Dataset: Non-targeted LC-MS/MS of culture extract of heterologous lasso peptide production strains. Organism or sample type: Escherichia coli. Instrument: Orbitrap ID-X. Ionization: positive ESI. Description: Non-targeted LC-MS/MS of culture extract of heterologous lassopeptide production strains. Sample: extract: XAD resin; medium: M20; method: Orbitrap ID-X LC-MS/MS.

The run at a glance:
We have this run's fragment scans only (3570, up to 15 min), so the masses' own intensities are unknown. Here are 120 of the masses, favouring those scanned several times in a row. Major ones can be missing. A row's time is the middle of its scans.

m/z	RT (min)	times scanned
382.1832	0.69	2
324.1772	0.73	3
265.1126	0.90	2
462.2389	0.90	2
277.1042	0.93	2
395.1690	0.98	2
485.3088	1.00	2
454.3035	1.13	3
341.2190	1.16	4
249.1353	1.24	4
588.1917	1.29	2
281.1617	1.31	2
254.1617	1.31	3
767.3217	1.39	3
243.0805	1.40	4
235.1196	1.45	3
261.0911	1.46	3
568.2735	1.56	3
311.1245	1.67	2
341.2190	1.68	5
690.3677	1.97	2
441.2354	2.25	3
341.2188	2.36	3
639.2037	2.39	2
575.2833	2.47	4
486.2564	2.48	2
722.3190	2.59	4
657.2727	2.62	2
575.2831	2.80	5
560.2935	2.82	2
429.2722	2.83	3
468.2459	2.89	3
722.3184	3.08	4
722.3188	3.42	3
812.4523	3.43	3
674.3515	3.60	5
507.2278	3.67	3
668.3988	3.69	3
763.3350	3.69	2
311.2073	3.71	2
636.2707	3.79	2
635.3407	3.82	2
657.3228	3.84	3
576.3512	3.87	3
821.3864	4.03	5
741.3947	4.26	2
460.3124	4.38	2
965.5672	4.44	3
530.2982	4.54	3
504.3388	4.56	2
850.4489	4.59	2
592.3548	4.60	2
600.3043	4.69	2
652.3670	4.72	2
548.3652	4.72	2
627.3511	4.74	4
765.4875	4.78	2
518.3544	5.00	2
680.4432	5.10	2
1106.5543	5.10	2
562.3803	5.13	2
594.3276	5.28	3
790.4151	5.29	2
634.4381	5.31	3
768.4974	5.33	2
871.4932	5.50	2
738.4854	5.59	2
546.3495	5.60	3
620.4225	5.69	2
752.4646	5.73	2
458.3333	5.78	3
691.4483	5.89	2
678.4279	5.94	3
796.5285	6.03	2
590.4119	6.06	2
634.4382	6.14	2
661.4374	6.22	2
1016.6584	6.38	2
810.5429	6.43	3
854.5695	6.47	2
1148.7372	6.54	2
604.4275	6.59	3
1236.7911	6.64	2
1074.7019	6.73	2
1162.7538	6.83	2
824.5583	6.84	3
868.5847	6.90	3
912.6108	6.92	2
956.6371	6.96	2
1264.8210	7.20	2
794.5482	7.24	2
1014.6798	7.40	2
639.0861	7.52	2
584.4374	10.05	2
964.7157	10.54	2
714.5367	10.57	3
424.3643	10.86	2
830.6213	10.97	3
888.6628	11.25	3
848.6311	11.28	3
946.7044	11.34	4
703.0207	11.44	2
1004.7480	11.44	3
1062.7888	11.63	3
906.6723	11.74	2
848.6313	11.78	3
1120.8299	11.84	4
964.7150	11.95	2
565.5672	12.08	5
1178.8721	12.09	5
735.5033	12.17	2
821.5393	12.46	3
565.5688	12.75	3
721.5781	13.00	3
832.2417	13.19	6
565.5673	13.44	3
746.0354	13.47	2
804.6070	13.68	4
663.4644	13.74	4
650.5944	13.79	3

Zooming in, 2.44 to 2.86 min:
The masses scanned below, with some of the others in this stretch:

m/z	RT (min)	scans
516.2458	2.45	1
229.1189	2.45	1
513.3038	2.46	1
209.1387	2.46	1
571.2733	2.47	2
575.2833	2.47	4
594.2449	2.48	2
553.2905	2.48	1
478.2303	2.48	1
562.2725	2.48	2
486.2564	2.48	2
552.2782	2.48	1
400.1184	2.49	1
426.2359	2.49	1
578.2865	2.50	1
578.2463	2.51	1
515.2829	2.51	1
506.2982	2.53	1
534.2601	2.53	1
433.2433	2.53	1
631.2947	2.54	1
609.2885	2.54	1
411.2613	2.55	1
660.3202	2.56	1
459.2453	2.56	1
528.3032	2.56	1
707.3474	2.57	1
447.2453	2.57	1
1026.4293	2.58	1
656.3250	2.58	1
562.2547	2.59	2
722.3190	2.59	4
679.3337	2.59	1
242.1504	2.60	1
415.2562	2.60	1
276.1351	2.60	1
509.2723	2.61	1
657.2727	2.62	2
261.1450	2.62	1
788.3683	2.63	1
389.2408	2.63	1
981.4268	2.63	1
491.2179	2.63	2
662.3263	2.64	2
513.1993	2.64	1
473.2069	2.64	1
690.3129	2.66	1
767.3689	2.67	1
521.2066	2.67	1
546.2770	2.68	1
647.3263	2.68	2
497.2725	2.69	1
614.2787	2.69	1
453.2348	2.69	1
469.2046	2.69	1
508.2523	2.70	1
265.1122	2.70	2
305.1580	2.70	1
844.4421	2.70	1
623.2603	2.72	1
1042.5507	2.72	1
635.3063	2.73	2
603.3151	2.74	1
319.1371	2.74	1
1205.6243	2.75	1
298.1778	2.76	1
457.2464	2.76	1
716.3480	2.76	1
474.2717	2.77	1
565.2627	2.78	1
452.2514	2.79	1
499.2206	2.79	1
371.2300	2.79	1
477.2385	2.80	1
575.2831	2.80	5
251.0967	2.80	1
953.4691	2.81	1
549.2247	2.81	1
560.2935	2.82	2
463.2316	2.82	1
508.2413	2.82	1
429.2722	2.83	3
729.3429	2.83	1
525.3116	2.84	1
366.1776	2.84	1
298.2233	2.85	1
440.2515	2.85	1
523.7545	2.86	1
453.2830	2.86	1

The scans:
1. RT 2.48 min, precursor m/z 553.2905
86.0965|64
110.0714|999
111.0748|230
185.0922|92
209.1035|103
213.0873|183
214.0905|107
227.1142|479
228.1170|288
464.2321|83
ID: By mass alone: 110.0714 C5H8N3+, 86.0965 C5H12N+. Possible markers: 110.0714 (histidine immonium).

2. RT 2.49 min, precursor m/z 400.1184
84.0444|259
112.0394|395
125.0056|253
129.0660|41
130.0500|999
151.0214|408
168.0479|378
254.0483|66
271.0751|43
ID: Likely formula C16H21N3O7S ([M+H]+, ion C16H22N3O7S+).
Annotated peaks:
84.0444: C4H6NO+
112.0394: C5H6NO2+
125.0056: C6H5OS+
129.0660: C5H9N2O2+
130.0500: C5H8NO3+
151.0214: C8H7OS+
168.0479: C8H10NOS+
254.0483: C11H12NO4S+
271.0751: C11H15N2O4S+
Possible structures for C16H21N3O7S [M+H]+ (probability):
NC(CCC(=O)NC(CSc1ccc(O)cc1)C(=O)NCC(=O)O)C(=O)O (in silico) 0.12
NC(CCC(=O)NC(CSc1ccccc1O)C(=O)NCC(=O)O)C(=O)O (in silico) 0.07
NC(CCC(=O)NC(CSc1cccc(O)c1)C(=O)NCC(=O)O)C(=O)O (in silico) 0.03
none of these 0.78

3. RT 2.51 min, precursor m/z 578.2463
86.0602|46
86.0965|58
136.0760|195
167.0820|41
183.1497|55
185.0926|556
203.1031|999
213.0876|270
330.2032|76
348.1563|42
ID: Likely formula C26H35N5O10 ([M+H]+, ion C26H36N5O10+).
Annotated peaks:
86.0602: C4H8NO+
86.0965: C5H12N+
136.0760: C8H10NO+
167.0820: C8H11N2O2+
183.1497: C10H19N2O+
185.0926: C8H13N2O3+
203.1031: C8H15N2O4+
213.0876: C9H13N2O4+
330.2032: C15H28N3O5+
348.1563: C17H22N3O5+

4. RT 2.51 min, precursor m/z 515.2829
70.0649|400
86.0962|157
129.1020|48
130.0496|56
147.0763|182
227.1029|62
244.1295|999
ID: Ion formula C22H39N6O8+; adduct and structure open.
Annotated peaks:
70.0649: C4H8N+
86.0962: C5H12N+
129.1020: C6H13N2O+
130.0496: C5H8NO3+
147.0763: C5H11N2O3+
227.1029: C10H15N2O4+
244.1295: C10H18N3O4+

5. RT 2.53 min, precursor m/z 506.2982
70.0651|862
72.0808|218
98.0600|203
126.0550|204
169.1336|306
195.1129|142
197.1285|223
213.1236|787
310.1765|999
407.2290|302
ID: Likely formula C25H39N5O6 ([M+H]+, ion C25H40N5O6+).
Annotated peaks:
70.0651: C4H8N+
72.0808: C4H10N+
98.0600: C5H8NO+
126.0550: C6H8NO2+
169.1336: C9H17N2O+
195.1129: C10H15N2O2+
197.1285: C10H17N2O2+
213.1236: C10H17N2O3+
310.1765: C15H24N3O4+
407.2290: C20H31N4O5+ loss of C5H9NO
Possible structures for C25H39N5O6 [M+H]+ (probability):
CC(C)C(N)C(=O)N1CCCC1C(=O)N1CCCC1C(=O)N1CCCC1C(=O)N1CCCC1C(=O)O (in silico) 0.20
CC(C)C(NC(=O)C1CCCN1)C(=O)N1CCCC1C(=O)N1CCCC1C(=O)N1CCCC1C(=O)O (in silico) 0.03
none of these 0.77

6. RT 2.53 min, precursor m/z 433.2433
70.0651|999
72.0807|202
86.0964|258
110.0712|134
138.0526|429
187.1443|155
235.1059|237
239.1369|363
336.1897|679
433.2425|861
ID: Likely formula C20H34N4O5 ([M+Na]+, ion C20H34N4NaO5+).
Annotated peaks:
70.0651: C4H8N+
72.0807: C4H10N+
86.0964: C5H12N+
110.0712: C5H8N3+
138.0526: C5H9NNaO2+
187.1443: C9H19N2O2+
235.1059: C10H16N2NaO3+
239.1369: C10H20N2NaO3+
336.1897: C15H27N3NaO4+ loss of C5H7NO
433.2425: precursor
Possible structures for C20H34N4O5 [M+Na]+ (probability):
CC(C)C(N)C(=O)NC(C(=O)N1CCCC1C(=O)N1CCCC1C(=O)O)C(C)C 0.34
none of these 0.66

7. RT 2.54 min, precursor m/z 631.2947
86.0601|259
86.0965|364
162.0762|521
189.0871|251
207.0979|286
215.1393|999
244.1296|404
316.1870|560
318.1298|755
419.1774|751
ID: Ion formula probably C26H43N6O12+.
Annotated peaks:
86.0601: C4H8NO+
86.0965: C5H12N+
162.0762: C6H12NO4+
189.0871: C7H13N2O4+
207.0979: C7H15N2O5+
215.1393: C10H19N2O3+
244.1296: C10H18N3O4+
316.1870: C14H26N3O5+
318.1298: C12H20N3O7+
419.1774: C16H27N4O9+

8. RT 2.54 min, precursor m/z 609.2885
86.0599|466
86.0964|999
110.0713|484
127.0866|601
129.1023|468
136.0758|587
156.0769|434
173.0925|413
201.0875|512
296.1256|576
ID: Likely formula C27H40N6O10 ([M+H]+, ion C27H41N6O10+).
Annotated peaks:
86.0599: C4H8NO+
86.0964: C5H12N+
110.0713: C5H8N3+
127.0866: C6H11N2O+
129.1023: C6H13N2O+
136.0758: C8H10NO+
156.0769: C6H10N3O2+
173.0925: C7H13N2O3+
296.1256: C15H20O6+•

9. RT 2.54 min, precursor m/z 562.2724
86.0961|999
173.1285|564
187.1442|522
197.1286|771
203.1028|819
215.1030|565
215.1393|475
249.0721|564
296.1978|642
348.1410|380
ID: Likely formula C23H39N5O11 ([M+H]+, ion C23H40N5O11+). Likely class: Carboxylic acids and derivatives.
Annotated peaks:
86.0961: C5H12N+
173.1285: C8H17N2O2+
187.1442: C9H19N2O2+
197.1286: C10H17N2O2+
203.1028: C8H15N2O4+
215.1030: C9H15N2O4+
215.1393: C10H19N2O3+
249.0721: C8H13N2O7+
296.1978: C15H26N3O3+
348.1410: C13H22N3O8+

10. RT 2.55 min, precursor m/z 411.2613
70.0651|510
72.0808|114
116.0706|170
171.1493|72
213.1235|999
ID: Appears at about the same time as scan 6, and the two masses fit one molecule, C20H34N4O5, as [M+Na]+ there and [M+H]+ here. Likely CC(C)C(N)C(=O)NC(C(=O)N1CCCC1C(=O)N1CCCC1C(=O)O)C(C)C or a close isomer (C20H34N4O5, [M+H]+).
Annotated peaks:
70.0651: C4H8N+
72.0808: C4H10N+
116.0706: C5H10NO2+
171.1493: C9H19N2O+
213.1235: C10H17N2O3+

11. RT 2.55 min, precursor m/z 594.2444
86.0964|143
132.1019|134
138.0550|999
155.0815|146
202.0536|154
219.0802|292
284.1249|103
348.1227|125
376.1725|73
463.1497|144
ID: Likely formula C23H39N5O11S ([M+H]+, ion C23H40N5O11S+).
Annotated peaks:
86.0964: C5H12N+
132.1019: C6H14NO2+
138.0550: C7H8NO2+
155.0815: C7H11N2O2+
202.0536: C8H12NO3S+
284.1249: C12H18N3O5+
348.1227: C13H22N3O6S+
376.1725: C15H26N3O8+
463.1497: C17H27N4O9S+

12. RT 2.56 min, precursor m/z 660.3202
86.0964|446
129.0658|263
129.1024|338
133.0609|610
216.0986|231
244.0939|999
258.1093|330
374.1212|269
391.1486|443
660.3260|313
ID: Likely formula C27H45N7O12 ([M+H]+, ion C27H46N7O12+).
Annotated peaks:
86.0964: C5H12N+
129.0658: C5H9N2O2+
129.1024: C6H13N2O+
133.0609: C4H9N2O3+
660.3260: precursor

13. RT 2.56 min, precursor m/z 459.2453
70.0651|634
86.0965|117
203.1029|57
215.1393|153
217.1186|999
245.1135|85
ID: Ion formula C20H35N4O8+; adduct and structure open. Likely class: Polypeptides.
Annotated peaks:
70.0651: C4H8N+
86.0965: C5H12N+
203.1029: C8H15N2O4+
215.1393: C10H19N2O3+
217.1186: C9H17N2O4+
245.1135: C10H17N2O5+

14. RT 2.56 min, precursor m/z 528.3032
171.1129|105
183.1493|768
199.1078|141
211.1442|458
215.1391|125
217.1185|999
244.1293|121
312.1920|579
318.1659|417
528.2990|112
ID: Likely formula C24H41N5O8 ([M+H]+, ion C24H42N5O8+).
Annotated peaks:
171.1129: C8H15N2O2+
183.1493: C10H19N2O+
199.1078: C9H15N2O3+
211.1442: C11H19N2O2+
215.1391: C10H19N2O3+
217.1185: C9H17N2O4+
244.1293: C10H18N3O4+
312.1920: C15H26N3O4+
318.1659: C13H24N3O6+
528.2990: precursor
Possible structures for C24H41N5O8 [M+H]+ (probability):
CC(C)CC(NC(=O)C1CCCN1)C(=O)NC(C(=O)N1CCCC1C(=O)NC(C(=O)O)C(C)O)C(C)O (in silico) 0.13
CCC(C)C(NC(=O)C1CCCN1)C(=O)NC(C(=O)N1CCCC1C(=O)NC(C(=O)O)C(C)O)C(C)O (in silico) 0.05
none of these 0.82

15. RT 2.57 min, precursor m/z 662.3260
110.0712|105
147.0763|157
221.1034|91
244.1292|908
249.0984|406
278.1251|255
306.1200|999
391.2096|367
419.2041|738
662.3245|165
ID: Likely formula C29H43N9O9 ([M+H]+, ion C29H44N9O9+).
Annotated peaks:
110.0712: C5H8N3+
147.0763: C5H11N2O3+
221.1034: C10H13N4O2+
244.1292: C10H18N3O4+
249.0984: C11H13N4O3+
278.1251: C12H16N5O3+
391.2096: C18H27N6O4+
662.3245: precursor
Possible structures for C29H43N9O9 [M+H]+ (probability):
CC(C)CC(NC(=O)CNC(=O)C(Cc1cnc[nH]1)NC(=O)C1CCC(=O)N1)C(=O)N1CCCC1C(=O)NC(CCC(N)=O)C(=O)O (in silico) 0.12
CCC(C)C(NC(=O)CNC(=O)C(Cc1cnc[nH]1)NC(=O)C1CCC(=O)N1)C(=O)N1CCCC1C(=O)NC(CCC(N)=O)C(=O)O (in silico) 0.09
none of these 0.79

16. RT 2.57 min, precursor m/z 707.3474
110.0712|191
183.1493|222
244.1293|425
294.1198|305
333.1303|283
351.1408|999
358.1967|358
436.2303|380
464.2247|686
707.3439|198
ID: Ranked ion formulas (unconfirmed): C39H44FN8O4+, score 0.77; C29H51N6O14+, score 0.23. If right, neutral C39H43FN8O4, [M+H]+. Assuming C39H44FN8O4+: fragments: 358.1967 C25H25FN+, 333.1303 C14H17N6O4+, 294.1198 C12H16N5O4+, 244.1293 C10H18N3O4+, 183.1493 C10H19N2O+, 110.0712 C5H8N3+.

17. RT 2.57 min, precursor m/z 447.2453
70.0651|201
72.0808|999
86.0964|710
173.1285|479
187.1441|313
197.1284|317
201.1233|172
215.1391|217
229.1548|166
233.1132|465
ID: Likely formula C19H34N4O8 ([M+H]+, ion C19H35N4O8+).
Annotated peaks:
70.0651: C4H8N+
72.0808: C4H10N+
86.0964: C5H12N+
173.1285: C8H17N2O2+
187.1441: C9H19N2O2+
197.1284: C10H17N2O2+
201.1233: C9H17N2O3+
215.1391: C10H19N2O3+
229.1548: C11H21N2O3+
233.1132: C9H17N2O5+
Possible structures for C19H34N4O8 [M+H]+ (probability):
CCC(C)C(N)C(=O)NC(C(=O)NC(C(=O)NC(CC(=O)O)C(=O)O)C(C)C)C(C)O (in silico) 0.14
none of these 0.86

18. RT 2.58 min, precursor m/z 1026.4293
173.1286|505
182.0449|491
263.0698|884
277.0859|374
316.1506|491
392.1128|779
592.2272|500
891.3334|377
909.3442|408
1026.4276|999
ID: By mass alone: 173.1286 C8H17N2O2+.

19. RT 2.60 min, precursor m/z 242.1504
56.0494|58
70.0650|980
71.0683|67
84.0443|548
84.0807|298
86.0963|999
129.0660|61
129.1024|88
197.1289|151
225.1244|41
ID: Ion formula C11H20N3O3+; adduct and structure open. May be an in-source fragment.
Annotated peaks:
56.0494: C3H6N+
70.0650: C4H8N+
84.0443: C4H6NO+
84.0807: C5H10N+
86.0963: C5H12N+
129.0660: C5H9N2O2+
129.1024: C6H13N2O+
197.1289: C10H17N2O2+ loss of CH3NO
225.1244: C11H17N2O3+ loss of NH3

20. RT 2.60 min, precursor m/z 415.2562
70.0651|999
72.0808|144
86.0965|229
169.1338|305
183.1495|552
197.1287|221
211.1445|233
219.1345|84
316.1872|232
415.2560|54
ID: Likely formula C19H34N4O6 ([M+H]+, ion C19H35N4O6+).
Annotated peaks:
70.0651: C4H8N+
72.0808: C4H10N+
86.0965: C5H12N+
169.1338: C9H17N2O+
183.1495: C10H19N2O+
197.1287: C10H17N2O2+
211.1445: C11H19N2O2+
219.1345: C9H19N2O4+
316.1872: C14H26N3O5+ loss of C5H9NO
415.2560: precursor
Possible structures for C19H34N4O6 [M+H]+ (probability):
CC(C)CC(NC(=O)C1CCCN1C(=O)C(N)C(C)C)C(=O)NC(CO)C(=O)O (in silico) 0.08
CCC(C)C(NC(=O)C1CCCN1C(=O)C(N)C(C)C)C(=O)NC(CO)C(=O)O (in silico) 0.06
none of these 0.86

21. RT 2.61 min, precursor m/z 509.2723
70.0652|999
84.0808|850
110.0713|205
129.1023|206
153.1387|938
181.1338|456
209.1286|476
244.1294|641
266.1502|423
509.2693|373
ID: Likely formula C23H36N6O7 ([M+H]+, ion C23H37N6O7+).
Annotated peaks:
70.0652: C4H8N+
84.0808: C5H10N+
110.0713: C5H8N3+
129.1023: C6H13N2O+
153.1387: C9H17N2+
181.1338: C10H17N2O+
209.1286: C11H17N2O2+
244.1294: C10H18N3O4+
266.1502: C13H20N3O3+
509.2693: precursor

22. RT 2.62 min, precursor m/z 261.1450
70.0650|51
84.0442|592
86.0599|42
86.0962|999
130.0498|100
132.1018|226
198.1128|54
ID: Neutral formula C11H20N2O5 ([M+H]+); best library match gamma-Glutamylleucine, SMILES CC(C)CC(N=C(O)CCC(N)C(=O)O)C(=O)O. Isomers are not excluded.
Annotated peaks:
84.0442: C4H6NO+
86.0599: C4H8NO+
86.0962: C5H12N+
130.0498: C5H8NO3+
132.1018: C6H14NO2+
198.1128: C10H16NO3+ loss of CH5NO2

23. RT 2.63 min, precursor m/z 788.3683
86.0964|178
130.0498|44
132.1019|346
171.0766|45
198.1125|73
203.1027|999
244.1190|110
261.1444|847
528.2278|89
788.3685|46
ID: By mass alone: 132.1019 C6H14NO2+, 86.0964 C5H12N+. Possible markers: 86.0964 (leucine or isoleucine immonium).

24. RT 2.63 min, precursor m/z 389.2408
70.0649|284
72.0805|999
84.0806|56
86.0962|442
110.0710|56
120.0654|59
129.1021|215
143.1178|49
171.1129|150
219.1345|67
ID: Likely formula C17H32N4O6 ([M+H]+, ion C17H33N4O6+).
Annotated peaks:
70.0649: C4H8N+
72.0805: C4H10N+
84.0806: C5H10N+
86.0962: C5H12N+
110.0710: C5H8N3+
120.0654: C4H10NO3+
129.1021: C6H13N2O+
143.1178: C7H15N2O+
171.1129: C8H15N2O2+
219.1345: C9H19N2O4+
Possible structures for C17H32N4O6 [M+H]+ (probability):
CCC(C)C(N)C(=O)NCC(=O)NC(C(=O)NC(C(=O)O)C(C)O)C(C)C (in silico) 0.12
none of these 0.88

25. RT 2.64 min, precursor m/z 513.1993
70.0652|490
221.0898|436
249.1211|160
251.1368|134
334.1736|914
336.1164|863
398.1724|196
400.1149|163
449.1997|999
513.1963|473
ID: Likely formula C20H34N4O8S ([M+Na]+, ion C20H34N4NaO8S+).
Annotated peaks:
70.0652: C4H8N+
221.0898: C9H14N2NaO3+
249.1211: C11H18N2NaO3+
251.1368: C11H20N2NaO3+
334.1736: C15H25N3NaO4+
336.1164: C13H19N3NaO6+
398.1724: C16H29N3NaO5S+
400.1149: C14H23N3NaO7S+
449.1997: C19H30N4NaO7+ loss of CH4OS
513.1963: precursor

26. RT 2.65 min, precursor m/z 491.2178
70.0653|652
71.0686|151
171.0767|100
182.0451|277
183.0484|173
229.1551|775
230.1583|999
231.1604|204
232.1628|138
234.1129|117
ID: Comes out with scan 25, and the two masses fit one molecule, C20H34N4O8S, as [M+Na]+ there and [M+H]+ here. The ion is then C20H35N4O8S+.
Annotated peaks:
70.0653: C4H8N+
171.0767: C7H11N2O3+
182.0451: C8H8NO4+
229.1551: C11H21N2O3+
230.1583: C12H24NOS+
234.1129: C13H16NO3+

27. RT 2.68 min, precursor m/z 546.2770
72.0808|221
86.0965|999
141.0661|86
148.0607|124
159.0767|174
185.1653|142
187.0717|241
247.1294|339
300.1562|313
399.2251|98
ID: Likely formula C23H39N5O10 ([M+H]+, ion C23H40N5O10+).
Annotated peaks:
72.0808: C4H10N+
86.0965: C5H12N+
141.0661: C6H9N2O2+
148.0607: C5H10NO4+
159.0767: C6H11N2O3+
185.1653: C10H21N2O+
187.0717: C7H11N2O4+
247.1294: C10H19N2O5+
300.1562: C13H22N3O5+
399.2251: C18H31N4O6+
Possible structures for C23H39N5O10 [M+H]+ (probability):
CCC(C)C(NC(=O)C(CCC(=O)O)NC(=O)CN)C(=O)NC(C(=O)NC(CCC(=O)O)C(=O)O)C(C)C (in silico) 0.13
none of these 0.87

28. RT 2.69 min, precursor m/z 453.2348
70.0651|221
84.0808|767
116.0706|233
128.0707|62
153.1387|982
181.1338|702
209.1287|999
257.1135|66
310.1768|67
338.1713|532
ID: Likely formula C21H32N4O7 ([M+H]+, ion C21H33N4O7+). Likely class: Polypeptides.
Annotated peaks:
70.0651: C4H8N+
84.0808: C5H10N+
116.0706: C5H10NO2+
128.0707: C6H10NO2+
153.1387: C9H17N2+
181.1338: C10H17N2O+
209.1287: C11H17N2O2+
257.1135: C11H17N2O5+
310.1768: C15H24N3O4+
338.1713: C16H24N3O5+

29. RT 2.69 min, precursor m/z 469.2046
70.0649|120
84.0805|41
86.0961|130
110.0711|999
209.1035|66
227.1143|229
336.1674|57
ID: Likely formula C19H28N6O8 ([M+H]+, ion C19H29N6O8+).
Annotated peaks:
70.0649: C4H8N+
84.0805: C5H10N+
86.0961: C5H12N+
110.0711: C5H8N3+
209.1035: C9H13N4O2+
227.1143: C9H15N4O3+
336.1674: C15H22N5O4+

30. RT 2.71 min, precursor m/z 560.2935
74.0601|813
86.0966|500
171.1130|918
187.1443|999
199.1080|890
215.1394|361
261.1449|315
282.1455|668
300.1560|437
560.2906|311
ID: Likely formula C24H41N5O10 ([M+H]+, ion C24H42N5O10+). Likely class: Polypeptides.
Annotated peaks:
74.0601: C3H8NO+
86.0966: C5H12N+
171.1130: C8H15N2O2+
187.1443: C9H19N2O2+
199.1080: C9H15N2O3+
215.1394: C10H19N2O3+
261.1449: C11H21N2O5+
282.1455: C13H20N3O4+
300.1560: C13H22N3O5+
560.2906: precursor

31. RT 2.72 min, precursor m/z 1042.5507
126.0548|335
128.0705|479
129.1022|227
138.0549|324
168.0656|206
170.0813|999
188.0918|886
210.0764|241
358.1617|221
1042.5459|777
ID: By mass alone: 170.0813 C8H12NO3+, 168.0656 C8H10NO3+, 138.0549 C7H8NO2+, 129.1022 C6H13N2O+, 128.0705 C6H10NO2+, 126.0548 C6H8NO2+.

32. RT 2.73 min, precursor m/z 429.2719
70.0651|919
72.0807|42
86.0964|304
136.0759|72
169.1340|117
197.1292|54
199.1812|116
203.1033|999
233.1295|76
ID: Likely formula C20H36N4O6 ([M+H]+, ion C20H37N4O6+).
Annotated peaks:
70.0651: C4H8N+
72.0807: C4H10N+
86.0964: C5H12N+
136.0759: C8H10NO+
169.1340: C9H17N2O+
197.1292: C10H17N2O2+
199.1812: C11H23N2O+
203.1033: C8H15N2O4+
233.1295: C13H17N2O2+

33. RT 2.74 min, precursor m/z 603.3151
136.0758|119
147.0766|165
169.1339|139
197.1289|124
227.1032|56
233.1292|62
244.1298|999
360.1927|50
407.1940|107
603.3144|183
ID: Likely CC(C)C(N)C(=O)N1CCCC1C(=O)NC(Cc1ccc(O)cc1)C(=O)N1CCCC1C(=O)NC(CCC(N)=O)C(=O)O or a close isomer (C29H42N6O8, [M+H]+).
Annotated peaks:
136.0758: C8H10NO+
147.0766: C5H11N2O3+
169.1339: C9H17N2O+
197.1289: C10H17N2O2+
233.1292: C13H17N2O2+
244.1298: C10H18N3O4+
360.1927: C19H26N3O4+
603.3144: precursor

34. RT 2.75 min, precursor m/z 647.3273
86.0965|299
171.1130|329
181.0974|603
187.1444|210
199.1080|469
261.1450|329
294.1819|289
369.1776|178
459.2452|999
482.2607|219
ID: Likely formula C27H46N6O12 ([M+H]+, ion C27H47N6O12+).
Annotated peaks:
86.0965: C5H12N+
171.1130: C8H15N2O2+
181.0974: C9H13N2O2+
187.1444: C9H19N2O2+
199.1080: C9H15N2O3+
294.1819: C15H24N3O3+
369.1776: C16H25N4O6+

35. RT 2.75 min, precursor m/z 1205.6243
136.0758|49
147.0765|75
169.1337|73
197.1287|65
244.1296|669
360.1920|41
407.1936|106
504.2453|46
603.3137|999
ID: Appears at about the same time as scan 33, and the two masses fit one molecule, C29H42N6O8, as [M+H]+ there and [2M+H]+ here. The ion is then C58H85N12O16+.

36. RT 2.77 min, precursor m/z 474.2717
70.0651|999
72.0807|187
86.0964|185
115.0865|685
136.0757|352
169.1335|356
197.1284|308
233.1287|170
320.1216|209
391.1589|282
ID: Likely formula C24H35N5O5 ([M+H]+, ion C24H36N5O5+).
Annotated peaks:
70.0651: C4H8N+
72.0807: C4H10N+
86.0964: C5H12N+
115.0865: C5H11N2O+
136.0757: C8H10NO+
169.1335: C9H17N2O+
197.1284: C10H17N2O2+
233.1287: C13H17N2O2+
Possible structures for C24H35N5O5 [M+H]+ (probability):
CC(C)C(N)C(=O)N1CCCC1C(=O)NC(Cc1ccc(O)cc1)C(=O)N1CCCC1C(N)=O (in silico) 0.06
CC(C)C(NC(=O)C1CCCN1C(=O)C(N)Cc1ccc(O)cc1)C(=O)N1CCCC1C(N)=O 0.04
none of these 0.90

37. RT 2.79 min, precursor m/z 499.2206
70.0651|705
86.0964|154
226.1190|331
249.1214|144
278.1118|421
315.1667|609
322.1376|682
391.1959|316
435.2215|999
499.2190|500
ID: Likely formula C20H36N4O7S ([M+Na]+, ion C20H36N4NaO7S+). Likely class: Polypeptides. This ion alone may not settle the call.
Annotated peaks:
70.0651: C4H8N+
86.0964: C5H12N+
226.1190: C10H16N3O3+
249.1214: C11H18N2NaO3+
278.1118: C11H17N3NaO4+
315.1667: C13H23N4O5+
322.1376: C13H21N3NaO5+
391.1959: C17H28N4NaO5+
435.2215: C19H32N4NaO6+ loss of CH4OS
499.2190: precursor

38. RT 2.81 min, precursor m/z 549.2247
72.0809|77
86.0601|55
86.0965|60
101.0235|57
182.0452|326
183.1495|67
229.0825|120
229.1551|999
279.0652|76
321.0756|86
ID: Ion formula probably C30H33N2O8+.
Annotated peaks:
72.0809: C4H10N+
86.0601: C4H8NO+
86.0965: C5H12N+
101.0235: C4H5O3+
182.0452: C8H8NO4+
183.1495: C10H19N2O+
229.0825: C9H13N2O5+
229.1551: C11H21N2O3+
279.0652: C17H11O4+
321.0756: C19H13O5+

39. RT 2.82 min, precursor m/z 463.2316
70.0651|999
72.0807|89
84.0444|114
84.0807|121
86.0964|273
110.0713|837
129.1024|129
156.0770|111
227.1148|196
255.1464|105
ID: Ion formula probably C21H31N6O6+.
Annotated peaks:
70.0651: C4H8N+
72.0807: C4H10N+
84.0444: C4H6NO+
84.0807: C5H10N+
86.0964: C5H12N+
110.0713: C5H8N3+
129.1024: C6H13N2O+
156.0770: C6H10N3O2+
227.1148: C9H15N4O3+
255.1464: C13H21NO4+•

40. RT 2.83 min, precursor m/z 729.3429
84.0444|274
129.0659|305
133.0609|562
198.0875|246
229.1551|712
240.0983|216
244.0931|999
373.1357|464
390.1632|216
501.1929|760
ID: By mass alone: 129.0659 C5H9N2O2+, 84.0444 C4H6NO+. Possible markers: 84.0444 (glutamate or glutamine fragment).

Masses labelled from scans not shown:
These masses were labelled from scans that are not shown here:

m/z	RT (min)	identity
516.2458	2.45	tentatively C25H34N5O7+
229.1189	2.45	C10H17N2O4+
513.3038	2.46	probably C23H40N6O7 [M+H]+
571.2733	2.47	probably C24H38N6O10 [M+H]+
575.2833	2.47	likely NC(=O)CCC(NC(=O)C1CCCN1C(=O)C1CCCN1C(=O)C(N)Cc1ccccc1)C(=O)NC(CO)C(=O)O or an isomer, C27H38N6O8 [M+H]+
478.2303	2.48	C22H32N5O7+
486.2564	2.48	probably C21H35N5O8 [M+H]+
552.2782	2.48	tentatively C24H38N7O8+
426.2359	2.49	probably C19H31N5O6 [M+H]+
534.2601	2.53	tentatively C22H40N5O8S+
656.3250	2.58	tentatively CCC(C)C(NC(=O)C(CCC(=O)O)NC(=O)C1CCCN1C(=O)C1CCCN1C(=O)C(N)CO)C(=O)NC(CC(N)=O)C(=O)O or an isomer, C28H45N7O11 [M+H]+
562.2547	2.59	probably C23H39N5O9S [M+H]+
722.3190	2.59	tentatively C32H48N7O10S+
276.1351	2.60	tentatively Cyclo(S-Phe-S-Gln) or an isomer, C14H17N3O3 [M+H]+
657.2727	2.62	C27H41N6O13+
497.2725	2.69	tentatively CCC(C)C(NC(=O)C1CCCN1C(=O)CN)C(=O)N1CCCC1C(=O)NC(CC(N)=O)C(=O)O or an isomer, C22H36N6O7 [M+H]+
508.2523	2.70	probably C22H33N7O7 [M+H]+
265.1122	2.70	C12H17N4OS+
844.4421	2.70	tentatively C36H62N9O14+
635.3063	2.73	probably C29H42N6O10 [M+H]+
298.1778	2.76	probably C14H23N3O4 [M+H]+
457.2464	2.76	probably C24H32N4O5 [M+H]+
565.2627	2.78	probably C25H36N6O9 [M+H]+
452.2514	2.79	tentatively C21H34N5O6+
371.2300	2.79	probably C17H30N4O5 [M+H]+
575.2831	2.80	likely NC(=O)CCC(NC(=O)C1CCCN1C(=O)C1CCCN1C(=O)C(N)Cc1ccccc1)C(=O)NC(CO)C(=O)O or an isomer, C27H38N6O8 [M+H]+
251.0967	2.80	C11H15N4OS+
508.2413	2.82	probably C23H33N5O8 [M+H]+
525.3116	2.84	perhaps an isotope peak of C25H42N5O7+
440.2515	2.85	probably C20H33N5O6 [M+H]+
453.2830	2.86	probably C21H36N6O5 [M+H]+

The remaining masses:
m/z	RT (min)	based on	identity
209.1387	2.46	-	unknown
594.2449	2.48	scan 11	probably C23H39N5O11S [M+H]+
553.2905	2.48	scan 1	unknown
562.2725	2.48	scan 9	probably C23H39N5O11 [M+H]+
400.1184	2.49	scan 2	probably C16H21N3O7S [M+H]+
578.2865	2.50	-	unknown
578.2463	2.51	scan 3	probably C26H35N5O10 [M+H]+
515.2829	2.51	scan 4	C22H39N6O8+
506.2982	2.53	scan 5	probably C25H39N5O6 [M+H]+
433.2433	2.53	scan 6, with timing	probably [M+Na]+ of the molecule that gives 411.2613 (C20H34N4O5)
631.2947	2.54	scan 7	tentatively C26H43N6O12+
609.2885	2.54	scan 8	probably C27H40N6O10 [M+H]+
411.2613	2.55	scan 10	likely CC(C)C(N)C(=O)NC(C(=O)N1CCCC1C(=O)N1CCCC1C(=O)O)C(C)C or an isomer, C20H34N4O5 [M+H]+
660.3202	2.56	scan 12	probably C27H45N7O12 [M+H]+
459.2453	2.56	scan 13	C20H35N4O8+
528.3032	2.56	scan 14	probably C24H41N5O8 [M+H]+
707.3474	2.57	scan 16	unknown
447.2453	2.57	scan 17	probably C19H34N4O8 [M+H]+
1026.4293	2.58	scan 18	unknown
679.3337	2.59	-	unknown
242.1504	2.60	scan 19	C11H20N3O3+
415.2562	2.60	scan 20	probably C19H34N4O6 [M+H]+
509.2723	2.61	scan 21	probably C23H36N6O7 [M+H]+
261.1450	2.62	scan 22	putatively gamma-Glutamylleucine or an isomer, C11H20N2O5 [M+H]+
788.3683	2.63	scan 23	unknown
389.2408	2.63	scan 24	probably C17H32N4O6 [M+H]+
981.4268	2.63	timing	probably [2M+H]+ of the molecule that gives 513.1993 (C20H34N4O8S)
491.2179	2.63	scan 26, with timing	probably [M+H]+ of the molecule that gives 513.1993 (C20H34N4O8S)
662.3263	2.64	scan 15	probably C29H43N9O9 [M+H]+
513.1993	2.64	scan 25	probably C20H34N4O8S [M+Na]+
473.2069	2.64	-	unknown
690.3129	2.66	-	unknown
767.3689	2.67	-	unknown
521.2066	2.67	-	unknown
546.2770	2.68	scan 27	probably C23H39N5O10 [M+H]+
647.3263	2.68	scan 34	probably C27H46N6O12 [M+H]+
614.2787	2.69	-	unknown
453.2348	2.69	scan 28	probably C21H32N4O7 [M+H]+
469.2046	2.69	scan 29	probably C19H28N6O8 [M+H]+
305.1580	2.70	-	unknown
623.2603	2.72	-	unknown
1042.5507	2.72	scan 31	unknown
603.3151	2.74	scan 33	likely CC(C)C(N)C(=O)N1CCCC1C(=O)NC(Cc1ccc(O)cc1)C(=O)N1CCCC1C(=O)NC(CCC(N)=O)C(=O)O or an isomer, C29H42N6O8 [M+H]+
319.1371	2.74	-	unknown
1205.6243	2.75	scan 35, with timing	probably [2M+H]+ of the molecule that gives 603.3151 (C29H42N6O8)
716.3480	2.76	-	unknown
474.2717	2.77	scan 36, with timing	probably [M+NH4]+ of the molecule that gives 457.2464 (C24H32N4O5)
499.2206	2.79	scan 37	probably C20H36N4O7S [M+Na]+
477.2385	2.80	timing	probably [M+H]+ of the molecule that gives 499.2206 (C20H36N4O7S)
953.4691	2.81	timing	probably [2M+H]+ of the molecule that gives 499.2206 (C20H36N4O7S)
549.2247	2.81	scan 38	tentatively C30H33N2O8+
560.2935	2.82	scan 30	probably C24H41N5O10 [M+H]+
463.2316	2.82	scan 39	tentatively C21H31N6O6+
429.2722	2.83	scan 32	probably C20H36N4O6 [M+H]+
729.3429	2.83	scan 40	unknown
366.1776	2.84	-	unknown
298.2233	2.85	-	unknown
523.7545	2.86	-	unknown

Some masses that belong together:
- At 2.55 min, 2 masses probably come from one molecule, likely CC(C)C(N)C(=O)NC(C(=O)N1CCCC1C(=O)N1CCCC1C(=O)O)C(C)C or an isomer (C20H34N4O5): 411.2613 [M+H]+ and 433.2433 [M+Na]+.
- At 2.64 min, 3 masses probably come from one molecule, C20H34N4O8S: 513.1993 [M+Na]+, 491.2179 [M+H]+ and 981.4268 [2M+H]+.
- At 2.74 min, 2 masses probably come from one molecule, likely CC(C)C(N)C(=O)N1CCCC1C(=O)NC(Cc1ccc(O)cc1)C(=O)N1CCCC1C(=O)NC(CCC(N)=O)C(=O)O or an isomer (C29H42N6O8): 603.3151 [M+H]+ and 1205.6243 [2M+H]+.
- At 2.76 min, 2 masses probably come from one molecule, C24H32N4O5: 457.2464 [M+H]+ and 474.2717 [M+NH4]+.
- At 2.79 min, 3 masses probably come from one molecule, C20H36N4O7S: 499.2206 [M+Na]+, 477.2385 [M+H]+ and 953.4691 [2M+H]+.